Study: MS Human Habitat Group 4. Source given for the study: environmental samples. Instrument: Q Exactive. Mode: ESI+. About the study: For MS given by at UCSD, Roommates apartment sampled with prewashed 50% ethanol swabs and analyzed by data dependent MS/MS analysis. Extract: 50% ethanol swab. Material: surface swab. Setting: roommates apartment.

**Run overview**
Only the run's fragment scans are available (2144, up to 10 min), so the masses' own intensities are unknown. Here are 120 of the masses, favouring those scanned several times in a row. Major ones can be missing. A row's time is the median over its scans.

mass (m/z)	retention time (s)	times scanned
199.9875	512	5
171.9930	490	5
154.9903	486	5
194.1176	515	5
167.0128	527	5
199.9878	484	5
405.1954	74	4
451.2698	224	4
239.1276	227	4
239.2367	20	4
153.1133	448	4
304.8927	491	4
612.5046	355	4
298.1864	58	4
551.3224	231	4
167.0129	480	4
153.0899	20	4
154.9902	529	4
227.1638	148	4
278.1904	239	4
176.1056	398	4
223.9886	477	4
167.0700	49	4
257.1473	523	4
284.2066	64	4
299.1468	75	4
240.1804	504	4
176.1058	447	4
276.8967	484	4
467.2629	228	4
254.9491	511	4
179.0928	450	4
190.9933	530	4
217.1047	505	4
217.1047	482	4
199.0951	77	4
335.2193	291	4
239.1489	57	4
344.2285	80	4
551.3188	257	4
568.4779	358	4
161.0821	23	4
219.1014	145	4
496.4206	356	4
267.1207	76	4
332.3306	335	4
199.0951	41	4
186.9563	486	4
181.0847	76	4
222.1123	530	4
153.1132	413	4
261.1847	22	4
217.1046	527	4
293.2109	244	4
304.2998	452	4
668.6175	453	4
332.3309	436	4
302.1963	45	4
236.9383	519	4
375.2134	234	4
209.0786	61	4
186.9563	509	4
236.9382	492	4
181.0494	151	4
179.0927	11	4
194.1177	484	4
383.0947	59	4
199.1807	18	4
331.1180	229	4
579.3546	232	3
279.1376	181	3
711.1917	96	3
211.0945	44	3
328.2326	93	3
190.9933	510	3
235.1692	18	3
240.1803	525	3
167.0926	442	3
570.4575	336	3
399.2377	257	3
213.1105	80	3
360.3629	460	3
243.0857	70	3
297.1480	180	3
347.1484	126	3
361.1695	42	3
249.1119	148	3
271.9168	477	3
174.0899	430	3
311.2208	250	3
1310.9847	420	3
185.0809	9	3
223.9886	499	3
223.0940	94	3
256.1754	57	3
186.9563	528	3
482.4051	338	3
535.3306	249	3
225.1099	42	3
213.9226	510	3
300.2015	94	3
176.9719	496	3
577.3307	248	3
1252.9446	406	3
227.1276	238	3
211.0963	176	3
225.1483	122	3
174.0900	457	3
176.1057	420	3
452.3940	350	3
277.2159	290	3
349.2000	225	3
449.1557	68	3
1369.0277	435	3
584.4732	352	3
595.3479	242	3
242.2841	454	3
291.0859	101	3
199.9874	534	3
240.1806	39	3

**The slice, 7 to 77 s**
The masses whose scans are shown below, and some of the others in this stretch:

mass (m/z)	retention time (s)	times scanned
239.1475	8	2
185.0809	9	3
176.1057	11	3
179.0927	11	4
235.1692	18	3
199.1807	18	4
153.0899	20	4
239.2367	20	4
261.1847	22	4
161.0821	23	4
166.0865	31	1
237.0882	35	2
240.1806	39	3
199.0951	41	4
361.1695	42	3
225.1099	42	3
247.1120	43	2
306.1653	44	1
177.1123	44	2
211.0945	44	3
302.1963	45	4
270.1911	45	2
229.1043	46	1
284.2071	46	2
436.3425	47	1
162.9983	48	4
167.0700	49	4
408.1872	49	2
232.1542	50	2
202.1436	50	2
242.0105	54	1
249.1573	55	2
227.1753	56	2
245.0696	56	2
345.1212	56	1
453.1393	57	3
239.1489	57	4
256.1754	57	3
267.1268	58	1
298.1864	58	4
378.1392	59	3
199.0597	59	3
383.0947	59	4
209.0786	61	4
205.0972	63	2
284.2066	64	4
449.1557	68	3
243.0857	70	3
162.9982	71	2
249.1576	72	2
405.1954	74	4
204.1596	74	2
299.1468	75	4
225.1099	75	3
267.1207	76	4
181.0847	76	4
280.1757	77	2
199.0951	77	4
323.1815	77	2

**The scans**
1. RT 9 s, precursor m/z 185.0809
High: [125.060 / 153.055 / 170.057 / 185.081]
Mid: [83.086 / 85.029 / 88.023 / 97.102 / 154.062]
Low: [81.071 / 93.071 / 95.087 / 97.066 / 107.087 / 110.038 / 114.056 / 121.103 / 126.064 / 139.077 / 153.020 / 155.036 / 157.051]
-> C9H13O4+; most likely C9H12O4 as [M+H]+. No structure assigned. Confidence 0.99.
Peak formulas, by exact mass:
  83.086 C6H11+ loss of C3H2O4
  85.029 C4H5O2+ loss of C5H8O2
  97.102 C7H13+ loss of C2O4
  125.060 C7H9O2+ loss of C2H4O2
  153.055 C8H9O3+ loss of CH4O
  154.062 C8H10O3+•
  170.057 C8H10O4+•
  185.081 C9H13O4+ (precursor)

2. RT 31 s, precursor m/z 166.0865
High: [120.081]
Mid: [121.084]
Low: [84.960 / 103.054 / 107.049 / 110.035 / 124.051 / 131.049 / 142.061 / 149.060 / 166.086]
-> C9H11NO2, seen as [M+H]+. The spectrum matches Phenylalanine, NC(Cc1ccccc1)C(=O)O (MSI level 2).
Peak formulas, by exact mass:
  103.054 C8H7+ loss of CH5NO2
  107.049 C7H7O+ loss of C2H5NO
  120.081 C8H10N+ loss of CH2O2
  131.049 C9H7O+ loss of H2O + NH3
  149.060 C9H9O2+ loss of NH3
  166.086 C9H12NO2+ (precursor)

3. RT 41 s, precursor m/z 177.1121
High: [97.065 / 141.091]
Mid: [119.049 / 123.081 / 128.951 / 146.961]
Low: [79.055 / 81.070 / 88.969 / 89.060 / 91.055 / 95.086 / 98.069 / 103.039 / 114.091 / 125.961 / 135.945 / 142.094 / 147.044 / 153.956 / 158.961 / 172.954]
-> C8H17O4+; most likely C8H16O4 as [M+H]+. No structure assigned. Confidence 0.97.
Chance of each structure for C8H16O4 [M+H]+:
  0.18 CC(O)C1(O)CCC(O)OC1C (in silico)
  0.04 2,3-Dihydropyrenophorolic acid, CC(O)CCC(O)CCC(=O)O
  0.78 not listed
Peak formulas, by exact mass:
  81.070 C6H9+
  91.055 C7H7+
  95.086 C7H11+
  97.065 C6H9O+
  123.081 C8H11O+ loss of 3 H2O
  141.091 C8H13O2+ loss of 2 H2O

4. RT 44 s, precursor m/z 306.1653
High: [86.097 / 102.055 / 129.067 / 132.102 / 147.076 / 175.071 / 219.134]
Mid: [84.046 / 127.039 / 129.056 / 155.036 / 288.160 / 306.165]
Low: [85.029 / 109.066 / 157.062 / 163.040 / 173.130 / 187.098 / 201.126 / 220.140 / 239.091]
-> C12H24N3O6+; most likely C12H23N3O6 as [M+H]+. No structure assigned. Confidence 0.98.
Chance of each structure for C12H23N3O6 [M+H]+:
  0.14 Ser-Ser-Leu, CC(C)CC(NC(=O)C(CO)NC(=O)C(N)CO)C(=O)O
  0.07 Ser-Ser-Ile, CCC(C)C(NC(=O)C(CO)NC(=O)C(N)CO)C(=O)O
  0.79 not listed
Peak formulas, by exact mass:
  85.029 C4H5O2+
  86.097 C5H12N+
  102.055 C4H8NO2+
  127.039 C6H7O3+ loss of C6H17N3O3
  132.102 C6H14NO2+ loss of C6H10N2O4
  147.076 C5H11N2O3+ loss of C7H13NO3
  157.062 C6H9N2O3+ loss of C6H15NO3
  163.040 C9H7O3+
  175.071 C6H11N2O4+ loss of C6H13NO2
  219.134 C9H19N2O4+ loss of C3H5NO2
  306.165 C12H24N3O6+ (precursor)

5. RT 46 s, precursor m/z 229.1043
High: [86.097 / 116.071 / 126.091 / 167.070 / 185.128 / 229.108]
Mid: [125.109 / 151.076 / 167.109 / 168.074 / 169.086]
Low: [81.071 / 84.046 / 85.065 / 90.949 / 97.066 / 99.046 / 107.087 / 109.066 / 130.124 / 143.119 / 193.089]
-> By mass alone: 126.091 C7H12NO+, 85.065 C5H9O+. No confident formula. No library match.

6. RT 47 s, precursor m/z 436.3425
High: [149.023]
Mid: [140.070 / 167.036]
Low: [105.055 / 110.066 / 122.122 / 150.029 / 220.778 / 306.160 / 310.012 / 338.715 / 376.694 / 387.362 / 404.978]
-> Ion formula probably C26H46NO4+. A better scan would help confirm this. Confidence 0.67.
Peak formulas, by exact mass:
  140.070 C7H10NO2+
  149.023 C8H5O3+

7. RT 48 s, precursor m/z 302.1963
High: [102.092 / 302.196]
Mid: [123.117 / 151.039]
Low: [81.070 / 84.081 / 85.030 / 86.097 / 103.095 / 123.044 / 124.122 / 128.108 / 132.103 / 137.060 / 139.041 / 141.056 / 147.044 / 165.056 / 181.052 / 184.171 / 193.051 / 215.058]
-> [M+H]+ of C15H27NO5, probably CC1(C)CC(OC(=O)CCC(=O)O)CC(C)(C)N1CCO. Confidence 0.71.
Chance of each structure for C15H27NO5 [M+H]+:
  0.71 CC1(C)CC(OC(=O)CCC(=O)O)CC(C)(C)N1CCO
  0.29 not listed
Peak formulas, by exact mass:
  81.070 C6H9+
  84.081 C5H10N+ tetrahydropyridinium (piperidine type)
  86.097 C5H12N+
  102.092 C5H12NO+
  123.044 C7H7O2+
  123.117 C9H15+ loss of C6H13NO5
  137.060 C8H9O2+
  147.044 C9H7O2+
  151.039 C8H7O3+
  302.196 C15H28NO5+ (precursor)

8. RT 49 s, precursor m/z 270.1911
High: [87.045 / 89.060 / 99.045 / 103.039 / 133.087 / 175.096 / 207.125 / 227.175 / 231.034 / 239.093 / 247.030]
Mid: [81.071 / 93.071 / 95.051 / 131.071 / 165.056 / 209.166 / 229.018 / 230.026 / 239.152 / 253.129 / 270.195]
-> Ion formula probably C11H28NO6+.

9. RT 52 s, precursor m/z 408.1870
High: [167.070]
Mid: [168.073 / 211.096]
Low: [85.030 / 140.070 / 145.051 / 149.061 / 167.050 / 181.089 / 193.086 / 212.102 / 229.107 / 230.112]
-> Tentatively COc1cc(CC(O)CO)cc(OC)c1OC1OC(CO)C(O)C(O)C1O or a related isomer (C17H26O10, [M+NH4]+). Confidence 0.53.
Peak formulas, by exact mass:
  167.070 C9H11O3+
  193.086 C11H13O3+
  211.096 C11H15O4+ loss of C6H15NO6
  229.107 C11H17O5+ loss of C6H13NO5

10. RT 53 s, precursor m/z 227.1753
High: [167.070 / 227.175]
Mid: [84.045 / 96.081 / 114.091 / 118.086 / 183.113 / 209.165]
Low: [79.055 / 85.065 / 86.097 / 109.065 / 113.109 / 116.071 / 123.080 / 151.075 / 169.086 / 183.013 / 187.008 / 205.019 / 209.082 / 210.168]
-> Ion formula C12H23N2O2+; adduct and structure open. Confidence 0.93.
Peak formulas, by exact mass:
  79.055 C6H7+ loss of C6H16N2O2
  84.045 C4H6NO+ loss of C8H17NO
  85.065 C5H9O+ loss of C7H14N2O
  86.097 C5H12N+ loss of C7H11NO2
  96.081 C6H10N+ loss of C6H13NO2
  109.065 C7H9O+ loss of C5H14N2O
  114.091 C6H12NO+ loss of C6H11NO
  116.071 C5H10NO2+ loss of C7H13N
  118.086 C5H12NO2+ loss of C7H11N
  123.080 C8H11O+ loss of C4H12N2O
  183.113 C9H15N2O2+ loss of C3H8
  209.165 C12H21N2O+ loss of H2O
  227.175 C12H23N2O2+ (precursor)

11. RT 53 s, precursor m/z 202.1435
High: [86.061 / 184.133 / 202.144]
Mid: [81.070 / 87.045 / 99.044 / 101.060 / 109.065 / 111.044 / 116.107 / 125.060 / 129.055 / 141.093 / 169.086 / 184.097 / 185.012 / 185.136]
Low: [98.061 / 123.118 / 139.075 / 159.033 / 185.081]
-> C10H20NO3+; most likely C10H19NO3 as [M+H]+. No structure assigned. Confidence 0.94.
Peak formulas, by exact mass:
  81.070 C6H9+ loss of C4H11NO3
  86.061 C4H8NO+ loss of C6H12O2
  87.045 C4H7O2+ loss of C6H13NO
  98.061 C5H8NO+ loss of C5H12O2
  99.044 C5H7O2+ loss of C5H13NO
  101.060 C5H9O2+ loss of C5H11NO
  109.065 C7H9O+
  111.044 C6H7O2+
  116.107 C6H14NO+ loss of C4H6O2
  125.060 C7H9O2+
  129.055 C6H9O3+ loss of C4H11N
  139.075 C8H11O2+
  184.133 C10H18NO2+ loss of H2O
  202.144 C10H20NO3+ (precursor)

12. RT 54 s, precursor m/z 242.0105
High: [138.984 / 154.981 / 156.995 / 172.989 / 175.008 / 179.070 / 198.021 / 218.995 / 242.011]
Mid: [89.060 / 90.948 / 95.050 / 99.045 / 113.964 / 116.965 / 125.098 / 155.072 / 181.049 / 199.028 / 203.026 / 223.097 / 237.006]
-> Probably not a sample metabolite as such: iron adduct ion, FeC8H12NO4+. Confidence 0.91.

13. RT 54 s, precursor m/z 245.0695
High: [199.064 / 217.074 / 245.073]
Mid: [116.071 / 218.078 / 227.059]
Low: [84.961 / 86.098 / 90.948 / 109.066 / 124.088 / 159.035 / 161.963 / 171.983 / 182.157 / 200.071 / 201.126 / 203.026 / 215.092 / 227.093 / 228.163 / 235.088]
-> Likely metal adduct ion. A better scan would help confirm this. Confidence 0.83.

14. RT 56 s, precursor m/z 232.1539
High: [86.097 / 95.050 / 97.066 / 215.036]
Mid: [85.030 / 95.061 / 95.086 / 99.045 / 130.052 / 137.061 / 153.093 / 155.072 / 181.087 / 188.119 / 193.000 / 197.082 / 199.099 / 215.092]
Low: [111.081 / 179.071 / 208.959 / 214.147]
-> Ion formula C11H22NO4+; adduct and structure open.

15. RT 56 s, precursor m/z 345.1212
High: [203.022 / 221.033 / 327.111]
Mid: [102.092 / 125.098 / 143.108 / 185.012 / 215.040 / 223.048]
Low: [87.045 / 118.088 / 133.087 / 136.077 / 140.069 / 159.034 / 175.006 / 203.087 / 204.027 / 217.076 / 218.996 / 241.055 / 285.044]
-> Mass differences fit H2O to 327.111. By mass alone: 102.092 C5H12NO+. No confident formula. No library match.

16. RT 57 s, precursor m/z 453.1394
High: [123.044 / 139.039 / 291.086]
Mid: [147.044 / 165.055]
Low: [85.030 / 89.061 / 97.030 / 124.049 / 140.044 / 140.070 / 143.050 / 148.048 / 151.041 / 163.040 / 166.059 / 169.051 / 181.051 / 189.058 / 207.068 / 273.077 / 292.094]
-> Tentatively Catechin 7-O-glucopyranoside, OCC1OC(Oc2cc(O)c3c(c2)OC(c2ccc(O)c(O)c2)C(O)C3)C(O)C(O)C1O or a related isomer (C21H24O11, [M+H]+). Confidence 0.50.
Peak formulas, by exact mass:
  123.044 C7H7O2+
  139.039 C7H7O3+
  147.044 C9H7O2+
  165.055 C9H9O3+
  291.086 C15H15O6+ loss of C6H10O5

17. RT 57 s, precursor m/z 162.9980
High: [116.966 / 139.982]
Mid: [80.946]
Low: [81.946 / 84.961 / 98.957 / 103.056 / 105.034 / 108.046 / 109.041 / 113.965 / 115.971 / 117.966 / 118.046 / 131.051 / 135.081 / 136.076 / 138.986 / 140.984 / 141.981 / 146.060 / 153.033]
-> Likely inorganic or metal-containing ion. Confidence 0.80.

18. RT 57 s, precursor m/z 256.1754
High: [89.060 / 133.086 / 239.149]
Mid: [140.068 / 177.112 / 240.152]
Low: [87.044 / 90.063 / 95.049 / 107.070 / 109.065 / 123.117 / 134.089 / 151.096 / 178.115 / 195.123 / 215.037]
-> [M+NH4]+ of C10H22O6, probably pentaethylene glycol, OCCOCCOCCOCCOCCO. Confidence 0.90.
Chance of each structure for C10H22O6 [M+NH4]+:
  0.90 pentaethylene glycol, OCCOCCOCCOCCOCCO
  0.10 not listed
Peak formulas, by exact mass:
  89.060 C4H9O2+ (*CCOCCO)
  151.096 C6H15O4+ (*OCCOCCOCCO)
  177.112 C8H17O4+ (*CCOCCOCCOCCO)
  195.123 C8H19O5+ (*OCCOCCOCCOCCO)
  239.149 C10H23O6+ loss of NH3

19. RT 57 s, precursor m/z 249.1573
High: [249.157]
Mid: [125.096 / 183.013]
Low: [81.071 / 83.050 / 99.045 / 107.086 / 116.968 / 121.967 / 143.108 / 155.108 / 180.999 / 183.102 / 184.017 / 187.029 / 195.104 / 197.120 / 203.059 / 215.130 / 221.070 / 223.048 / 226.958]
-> Ion formula C12H22N2NaO2+; adduct and structure open. A better scan would help confirm this.

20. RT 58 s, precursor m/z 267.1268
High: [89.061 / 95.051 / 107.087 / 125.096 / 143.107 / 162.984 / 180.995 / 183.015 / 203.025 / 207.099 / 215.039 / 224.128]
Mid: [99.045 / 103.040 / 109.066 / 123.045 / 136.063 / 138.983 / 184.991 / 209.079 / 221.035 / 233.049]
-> By mass alone: 143.107 C8H15O2+, 125.096 C8H13O+. No confident formula. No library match.

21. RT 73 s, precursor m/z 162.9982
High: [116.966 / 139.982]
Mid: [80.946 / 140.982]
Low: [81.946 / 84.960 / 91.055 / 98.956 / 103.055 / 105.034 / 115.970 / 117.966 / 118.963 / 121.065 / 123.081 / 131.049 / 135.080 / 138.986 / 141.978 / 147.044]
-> Likely inorganic or metal-containing ion. Confidence 0.80.

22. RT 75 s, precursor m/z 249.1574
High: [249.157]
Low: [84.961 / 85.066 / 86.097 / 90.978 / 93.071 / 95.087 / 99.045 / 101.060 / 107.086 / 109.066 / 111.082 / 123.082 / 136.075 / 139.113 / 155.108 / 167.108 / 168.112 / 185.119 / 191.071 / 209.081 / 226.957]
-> Ion formula C12H22N2NaO2+; adduct and structure open. A better scan would help confirm this.

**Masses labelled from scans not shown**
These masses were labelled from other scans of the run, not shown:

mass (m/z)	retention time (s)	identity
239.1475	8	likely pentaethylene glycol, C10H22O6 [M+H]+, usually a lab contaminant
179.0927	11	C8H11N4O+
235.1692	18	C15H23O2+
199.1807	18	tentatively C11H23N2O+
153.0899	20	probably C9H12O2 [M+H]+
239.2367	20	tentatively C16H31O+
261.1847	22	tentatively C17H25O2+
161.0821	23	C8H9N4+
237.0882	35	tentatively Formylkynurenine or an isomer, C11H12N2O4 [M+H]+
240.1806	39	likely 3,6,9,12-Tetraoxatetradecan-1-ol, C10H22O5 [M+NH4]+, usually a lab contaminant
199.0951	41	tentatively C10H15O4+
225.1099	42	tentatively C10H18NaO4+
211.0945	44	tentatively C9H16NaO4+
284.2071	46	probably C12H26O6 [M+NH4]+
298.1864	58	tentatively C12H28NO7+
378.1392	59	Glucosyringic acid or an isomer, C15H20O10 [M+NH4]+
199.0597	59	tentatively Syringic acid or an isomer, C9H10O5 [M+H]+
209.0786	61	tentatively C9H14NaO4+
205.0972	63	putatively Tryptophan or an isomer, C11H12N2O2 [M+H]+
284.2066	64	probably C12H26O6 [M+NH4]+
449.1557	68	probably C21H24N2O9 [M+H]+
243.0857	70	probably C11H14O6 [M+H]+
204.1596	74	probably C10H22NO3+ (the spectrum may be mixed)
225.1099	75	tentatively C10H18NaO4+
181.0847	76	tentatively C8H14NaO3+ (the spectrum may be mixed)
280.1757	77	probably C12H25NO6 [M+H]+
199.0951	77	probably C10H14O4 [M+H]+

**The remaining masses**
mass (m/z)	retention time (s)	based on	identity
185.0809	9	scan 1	probably C9H12O4 [M+H]+
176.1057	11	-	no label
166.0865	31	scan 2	putatively Phenylalanine, C9H11NO2 [M+H]+
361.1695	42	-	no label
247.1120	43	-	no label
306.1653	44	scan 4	probably C12H23N3O6 [M+H]+
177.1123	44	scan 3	probably C8H16O4 [M+H]+
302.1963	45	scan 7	likely CC1(C)CC(OC(=O)CCC(=O)O)CC(C)(C)N1CCO, C15H27NO5 [M+H]+, usually a lab contaminant
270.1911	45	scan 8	tentatively C11H28NO6+
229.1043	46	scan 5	no label
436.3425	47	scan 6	tentatively C26H46NO4+
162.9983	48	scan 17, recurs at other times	probably an inorganic or metal-containing ion (perhaps background, or a peak's tail)
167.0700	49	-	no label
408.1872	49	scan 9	tentatively COc1cc(CC(O)CO)cc(OC)c1OC1OC(CO)C(O)C(O)C1O or an isomer, C17H26O10 [M+NH4]+
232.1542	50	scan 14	probably C11H22NO4+
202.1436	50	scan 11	probably C10H19NO3 [M+H]+
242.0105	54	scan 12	probably an iron adduct ion
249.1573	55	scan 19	probably C12H22N2NaO2+
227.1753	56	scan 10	C12H23N2O2+
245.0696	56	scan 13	probably a metal adduct ion
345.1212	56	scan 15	no label
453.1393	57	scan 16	tentatively Catechin 7-O-glucopyranoside or an isomer, C21H24O11 [M+H]+
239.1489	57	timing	probably [M+H]+ of the molecule that gives 256.1754 (likely pentaethylene glycol), usually a lab contaminant
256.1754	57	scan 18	likely pentaethylene glycol, C10H22O6 [M+NH4]+, usually a lab contaminant
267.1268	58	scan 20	no label
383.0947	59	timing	probably [M+Na]+ of the molecule that gives 378.1392 (Glucosyringic acid or an isomer)
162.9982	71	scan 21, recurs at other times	probably an inorganic or metal-containing ion (perhaps background, or a peak's tail)
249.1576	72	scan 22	probably C12H22N2NaO2+
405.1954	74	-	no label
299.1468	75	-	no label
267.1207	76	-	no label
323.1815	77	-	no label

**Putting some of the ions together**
- At 57 s, 2 masses probably come from one molecule, likely pentaethylene glycol (C10H22O6), usually a lab contaminant: 256.1754 [M+NH4]+ and 239.1489 [M+H]+.
- At 59 s, 2 masses probably come from one molecule, Glucosyringic acid or an isomer (C15H20O10): 378.1392 [M+NH4]+ and 383.0947 [M+Na]+.